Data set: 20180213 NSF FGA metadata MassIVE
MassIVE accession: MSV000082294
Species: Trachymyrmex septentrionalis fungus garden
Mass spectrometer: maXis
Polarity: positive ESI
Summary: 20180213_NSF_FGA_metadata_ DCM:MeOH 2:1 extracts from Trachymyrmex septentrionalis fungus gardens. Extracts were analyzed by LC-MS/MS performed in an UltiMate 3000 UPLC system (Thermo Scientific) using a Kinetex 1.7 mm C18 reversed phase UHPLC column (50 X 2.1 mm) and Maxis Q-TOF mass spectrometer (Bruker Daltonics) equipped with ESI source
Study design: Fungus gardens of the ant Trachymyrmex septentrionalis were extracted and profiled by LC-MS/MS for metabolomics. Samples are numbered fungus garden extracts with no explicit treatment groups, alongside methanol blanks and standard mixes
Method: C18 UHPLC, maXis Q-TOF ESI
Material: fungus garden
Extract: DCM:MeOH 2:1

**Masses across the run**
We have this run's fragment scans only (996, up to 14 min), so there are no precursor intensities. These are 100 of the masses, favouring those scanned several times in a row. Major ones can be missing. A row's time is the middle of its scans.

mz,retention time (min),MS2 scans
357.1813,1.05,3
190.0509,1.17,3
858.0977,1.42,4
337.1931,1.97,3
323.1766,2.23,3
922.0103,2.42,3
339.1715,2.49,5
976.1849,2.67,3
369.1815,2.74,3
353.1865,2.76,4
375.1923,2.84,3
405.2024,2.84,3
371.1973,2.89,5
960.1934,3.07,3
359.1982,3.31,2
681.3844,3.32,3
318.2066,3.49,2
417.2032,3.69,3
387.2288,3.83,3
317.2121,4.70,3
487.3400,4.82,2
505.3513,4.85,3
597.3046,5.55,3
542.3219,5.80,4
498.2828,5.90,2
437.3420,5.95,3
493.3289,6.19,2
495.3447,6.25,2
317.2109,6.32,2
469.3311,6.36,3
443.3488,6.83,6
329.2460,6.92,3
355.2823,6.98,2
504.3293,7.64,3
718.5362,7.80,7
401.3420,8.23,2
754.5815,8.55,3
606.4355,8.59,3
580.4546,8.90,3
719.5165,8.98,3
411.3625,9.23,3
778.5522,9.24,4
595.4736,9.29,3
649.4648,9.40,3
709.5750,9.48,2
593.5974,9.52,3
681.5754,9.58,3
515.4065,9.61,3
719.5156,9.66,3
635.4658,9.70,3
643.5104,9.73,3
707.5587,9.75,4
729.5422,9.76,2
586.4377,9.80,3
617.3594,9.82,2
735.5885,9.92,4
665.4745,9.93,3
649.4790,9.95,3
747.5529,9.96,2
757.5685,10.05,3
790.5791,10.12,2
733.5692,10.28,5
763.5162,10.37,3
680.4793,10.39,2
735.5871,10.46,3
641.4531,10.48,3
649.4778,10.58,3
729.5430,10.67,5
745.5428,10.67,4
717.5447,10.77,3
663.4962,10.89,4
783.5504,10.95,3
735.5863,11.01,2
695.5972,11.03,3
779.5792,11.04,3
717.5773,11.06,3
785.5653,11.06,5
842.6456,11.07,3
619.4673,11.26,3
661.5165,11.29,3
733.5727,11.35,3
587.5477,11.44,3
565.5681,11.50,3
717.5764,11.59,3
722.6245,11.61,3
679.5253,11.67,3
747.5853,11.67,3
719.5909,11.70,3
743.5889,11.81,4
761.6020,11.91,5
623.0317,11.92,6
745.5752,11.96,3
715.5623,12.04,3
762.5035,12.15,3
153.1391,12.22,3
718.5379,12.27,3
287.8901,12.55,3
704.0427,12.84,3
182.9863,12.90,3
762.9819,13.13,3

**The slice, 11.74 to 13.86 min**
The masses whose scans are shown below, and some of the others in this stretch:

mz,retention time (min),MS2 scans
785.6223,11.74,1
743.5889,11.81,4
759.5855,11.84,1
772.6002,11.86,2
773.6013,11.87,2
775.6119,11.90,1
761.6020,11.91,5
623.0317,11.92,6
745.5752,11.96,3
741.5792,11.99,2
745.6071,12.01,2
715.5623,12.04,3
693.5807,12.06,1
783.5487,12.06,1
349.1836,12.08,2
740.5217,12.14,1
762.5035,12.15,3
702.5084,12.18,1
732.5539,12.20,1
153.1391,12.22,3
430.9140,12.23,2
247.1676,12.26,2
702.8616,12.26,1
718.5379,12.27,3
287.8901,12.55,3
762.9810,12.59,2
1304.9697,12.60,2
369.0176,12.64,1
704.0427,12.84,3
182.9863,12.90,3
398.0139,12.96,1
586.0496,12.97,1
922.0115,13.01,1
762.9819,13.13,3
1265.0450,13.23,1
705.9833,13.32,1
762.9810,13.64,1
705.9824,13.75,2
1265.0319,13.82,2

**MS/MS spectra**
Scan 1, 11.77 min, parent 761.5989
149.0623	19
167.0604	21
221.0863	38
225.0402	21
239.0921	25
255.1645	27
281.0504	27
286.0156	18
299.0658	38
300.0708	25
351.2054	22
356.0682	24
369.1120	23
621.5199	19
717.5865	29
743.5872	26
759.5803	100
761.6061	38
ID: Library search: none. No confident formula. Mass differences fit H2O to 743.5872.

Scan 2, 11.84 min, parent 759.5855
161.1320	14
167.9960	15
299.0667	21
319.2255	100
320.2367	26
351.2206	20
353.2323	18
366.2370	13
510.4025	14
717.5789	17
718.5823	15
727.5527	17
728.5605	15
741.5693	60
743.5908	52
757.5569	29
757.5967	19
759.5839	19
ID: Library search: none. No confident formula. Mass differences fit C2H2O to 717.5789. Low-mass fragments fit 161.1320 C12H17+.

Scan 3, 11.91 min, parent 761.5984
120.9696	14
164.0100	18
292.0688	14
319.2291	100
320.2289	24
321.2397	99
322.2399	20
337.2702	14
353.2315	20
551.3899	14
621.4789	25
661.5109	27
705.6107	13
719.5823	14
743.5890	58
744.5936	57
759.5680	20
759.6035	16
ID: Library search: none. No confident formula. Mass differences fit H2O to 743.5890.

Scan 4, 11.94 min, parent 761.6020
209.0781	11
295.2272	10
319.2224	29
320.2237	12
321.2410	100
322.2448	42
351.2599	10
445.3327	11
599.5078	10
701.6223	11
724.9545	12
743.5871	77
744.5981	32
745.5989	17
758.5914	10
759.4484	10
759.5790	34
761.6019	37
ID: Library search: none. No confident formula. Mass differences fit H2O to 743.5871.

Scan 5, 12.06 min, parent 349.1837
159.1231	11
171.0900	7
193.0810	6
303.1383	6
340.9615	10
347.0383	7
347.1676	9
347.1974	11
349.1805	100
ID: Tentative composition C18H23F2N4O+. A better scan would help confirm this.

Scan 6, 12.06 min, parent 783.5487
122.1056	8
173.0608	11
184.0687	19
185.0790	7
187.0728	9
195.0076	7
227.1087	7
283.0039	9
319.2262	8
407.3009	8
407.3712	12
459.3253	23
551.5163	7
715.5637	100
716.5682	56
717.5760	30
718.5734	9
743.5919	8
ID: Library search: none. No confident formula.

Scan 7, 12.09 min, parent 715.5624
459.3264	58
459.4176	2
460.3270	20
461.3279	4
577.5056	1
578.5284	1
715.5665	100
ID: Tentative composition C46H76NaO4+.

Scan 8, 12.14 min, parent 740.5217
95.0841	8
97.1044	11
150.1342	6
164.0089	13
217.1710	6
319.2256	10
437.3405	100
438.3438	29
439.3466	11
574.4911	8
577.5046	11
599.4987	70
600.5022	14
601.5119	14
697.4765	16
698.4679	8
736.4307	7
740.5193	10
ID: Tentatively the lipid PE 36:4 (C41H74NO8P, [M+H]+). Confidence 0.68.
Peak assignments: 740.5193 precursor; 697.4765 C39H70O8P+ loss of C2H5N; 599.4987 C39H67O4+ loss of C2H8NO4P; 574.4911 C33H69NO4P+ loss of C8H6O4; 319.2256 C20H31O3+; 95.0841 C7H11+

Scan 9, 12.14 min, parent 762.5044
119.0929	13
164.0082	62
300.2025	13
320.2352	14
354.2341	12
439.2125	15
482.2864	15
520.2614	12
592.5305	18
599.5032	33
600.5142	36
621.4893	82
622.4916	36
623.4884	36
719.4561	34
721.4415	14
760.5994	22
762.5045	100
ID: Comes out with scan 8, and together they fit one molecule, C41H74NO8P, as [M+H]+ there and [M+Na]+ here. That would make the ion C41H74NNaO8P+.
Peak assignments: 762.5045 precursor; 719.4561 C39H69NaO8P+ loss of C2H5N; 164.0082 C2H8NNaO4P+

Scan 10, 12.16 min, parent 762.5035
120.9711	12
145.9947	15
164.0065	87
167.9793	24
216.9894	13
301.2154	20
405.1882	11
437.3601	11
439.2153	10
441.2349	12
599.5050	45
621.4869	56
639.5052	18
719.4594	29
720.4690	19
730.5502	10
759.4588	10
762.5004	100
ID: Elutes with scan 8, and the two masses fit one molecule, C41H74NO8P, as [M+H]+ there and [M+Na]+ here. Probably PE 36:4, C41H74NO8P, as [M+Na]+. Confidence 0.74.
Peak assignments: 762.5004 precursor; 719.4594 C39H69NaO8P+ loss of C2H5N; 599.5050 C39H67O4+ loss of C2H7NNaO4P; 441.2349 C21H39NaO6P+

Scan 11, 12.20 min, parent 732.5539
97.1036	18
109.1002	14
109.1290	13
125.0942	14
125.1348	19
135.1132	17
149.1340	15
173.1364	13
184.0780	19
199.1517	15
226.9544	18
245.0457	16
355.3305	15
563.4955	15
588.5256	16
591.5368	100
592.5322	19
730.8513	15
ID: Tentative composition C40H79NO8P+.

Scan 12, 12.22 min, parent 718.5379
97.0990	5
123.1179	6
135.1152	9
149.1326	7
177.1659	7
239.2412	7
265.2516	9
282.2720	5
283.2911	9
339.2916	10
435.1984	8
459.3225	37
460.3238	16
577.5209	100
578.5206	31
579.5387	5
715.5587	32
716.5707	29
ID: phosphatidylethanolamine; PE 34:1; C39H76NO8P; [M+H]+.
Peak assignments: 577.5209 C37H69O4+ loss of C2H8NO4P; 459.3225 C25H48O5P+; 265.2516 C18H33O+; 149.1326 C11H17+; 135.1152 C10H15+; 123.1179 C9H15+

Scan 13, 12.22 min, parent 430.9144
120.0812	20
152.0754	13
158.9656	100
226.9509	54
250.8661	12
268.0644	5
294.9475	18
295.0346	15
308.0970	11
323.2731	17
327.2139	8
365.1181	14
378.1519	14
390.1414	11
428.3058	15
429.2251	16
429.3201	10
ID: Likely salt cluster ion. A better scan would help confirm this. Confidence 0.78.

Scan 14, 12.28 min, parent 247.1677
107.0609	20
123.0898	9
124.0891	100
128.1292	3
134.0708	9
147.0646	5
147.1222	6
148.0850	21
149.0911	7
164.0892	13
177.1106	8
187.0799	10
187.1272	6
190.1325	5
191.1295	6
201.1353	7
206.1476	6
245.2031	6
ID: Ion formula C12H19N6+; adduct and structure open. A better scan would help confirm this. Some main peaks are unassigned, so the spectrum may be mixed.

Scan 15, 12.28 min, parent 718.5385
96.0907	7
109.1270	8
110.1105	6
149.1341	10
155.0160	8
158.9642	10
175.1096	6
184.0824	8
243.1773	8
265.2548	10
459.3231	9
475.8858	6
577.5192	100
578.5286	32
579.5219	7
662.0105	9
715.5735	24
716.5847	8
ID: Fragments are those of a phosphatidylethanolamine. Mass fits PE 34:1, C39H76NO8P, as [M+H]+.
Peak assignments: 578.5286 C33H73NO4P+ loss of C6H4O4; 577.5192 C37H69O4+ loss of C2H8NO4P; 459.3231 C25H48O5P+

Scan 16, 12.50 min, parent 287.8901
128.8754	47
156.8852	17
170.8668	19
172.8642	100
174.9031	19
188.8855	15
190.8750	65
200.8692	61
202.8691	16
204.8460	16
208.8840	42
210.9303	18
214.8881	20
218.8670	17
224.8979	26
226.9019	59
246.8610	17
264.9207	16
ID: Tentative composition C4H5Cl2KNO5S+. A better scan would help confirm this. Some main peaks are unassigned, so the spectrum may be mixed.

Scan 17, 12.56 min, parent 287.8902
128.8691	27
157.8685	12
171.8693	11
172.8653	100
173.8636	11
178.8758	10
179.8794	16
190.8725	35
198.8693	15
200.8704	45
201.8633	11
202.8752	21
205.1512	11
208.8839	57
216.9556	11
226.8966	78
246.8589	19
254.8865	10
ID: Tentative composition C4H5Cl2KNO5S+. A better scan would help confirm this. Some main peaks are unassigned, so the spectrum may be mixed.

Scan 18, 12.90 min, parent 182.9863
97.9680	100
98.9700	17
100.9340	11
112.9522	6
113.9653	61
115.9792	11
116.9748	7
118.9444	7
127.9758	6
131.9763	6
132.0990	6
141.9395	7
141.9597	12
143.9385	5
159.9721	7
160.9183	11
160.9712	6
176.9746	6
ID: Likely inorganic or metal-containing ion. Confidence 0.80.

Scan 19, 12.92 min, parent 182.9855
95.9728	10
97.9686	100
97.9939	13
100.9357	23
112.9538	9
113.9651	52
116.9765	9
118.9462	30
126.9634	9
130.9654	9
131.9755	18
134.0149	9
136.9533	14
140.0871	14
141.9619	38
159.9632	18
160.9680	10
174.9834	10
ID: Likely inorganic or metal-containing ion. Confidence 0.80.

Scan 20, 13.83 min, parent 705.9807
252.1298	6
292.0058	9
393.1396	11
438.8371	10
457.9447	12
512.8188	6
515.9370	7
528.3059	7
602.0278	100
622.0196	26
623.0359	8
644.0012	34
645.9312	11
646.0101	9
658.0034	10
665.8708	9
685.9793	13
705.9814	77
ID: Formula C18H21BrF3N5O14 ([M+K]+), rings plus double bonds: 9. No structure assigned.
Peak assignments: 705.9814 precursor; 685.9793 C18H20BrF2KN5O14+ loss of HF; 645.9312 C15H13BrF3KN5O13+ loss of C3H8O; 622.0196 C17H20BrF3N5O12+ loss of CHKO2

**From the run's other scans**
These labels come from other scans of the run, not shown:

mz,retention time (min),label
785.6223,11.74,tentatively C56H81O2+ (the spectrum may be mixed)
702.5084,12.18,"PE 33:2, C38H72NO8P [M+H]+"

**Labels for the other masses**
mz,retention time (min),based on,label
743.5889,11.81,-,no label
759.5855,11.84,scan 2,no label
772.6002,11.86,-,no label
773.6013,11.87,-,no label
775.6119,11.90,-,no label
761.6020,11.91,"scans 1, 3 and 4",no label
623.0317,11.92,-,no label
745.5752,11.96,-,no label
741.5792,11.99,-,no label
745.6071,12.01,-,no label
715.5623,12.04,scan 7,tentatively C46H76NaO4+
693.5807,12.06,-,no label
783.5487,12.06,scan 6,no label
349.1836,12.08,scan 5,tentatively C18H23F2N4O+
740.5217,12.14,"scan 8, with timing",probably [M+H]+ of the molecule that gives 762.5035 (likely PE 36:4)
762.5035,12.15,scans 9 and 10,"likely PE 36:4, C41H74NO8P [M+Na]+"
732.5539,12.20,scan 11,tentatively C40H79NO8P+
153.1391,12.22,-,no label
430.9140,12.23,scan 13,probably a salt cluster ion
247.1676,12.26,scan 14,probably C12H19N6+ (the spectrum may be mixed)
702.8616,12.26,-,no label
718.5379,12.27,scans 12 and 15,"PE 34:1, C39H76NO8P [M+H]+"
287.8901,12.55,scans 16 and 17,tentatively C4H5Cl2KNO5S+ (the spectrum may be mixed)
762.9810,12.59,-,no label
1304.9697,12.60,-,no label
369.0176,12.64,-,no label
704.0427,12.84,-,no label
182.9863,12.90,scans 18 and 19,probably an inorganic or metal-containing ion
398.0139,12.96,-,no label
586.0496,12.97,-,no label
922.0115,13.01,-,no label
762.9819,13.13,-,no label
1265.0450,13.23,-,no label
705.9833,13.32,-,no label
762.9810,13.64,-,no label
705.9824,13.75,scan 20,probably C18H21BrF3N5O14 [M+K]+
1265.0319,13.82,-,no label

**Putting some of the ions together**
- At 12.15 min, 2 masses probably come from one molecule, likely PE 36:4 (C41H74NO8P): 762.5035 [M+Na]+ and 740.5217 [M+H]+.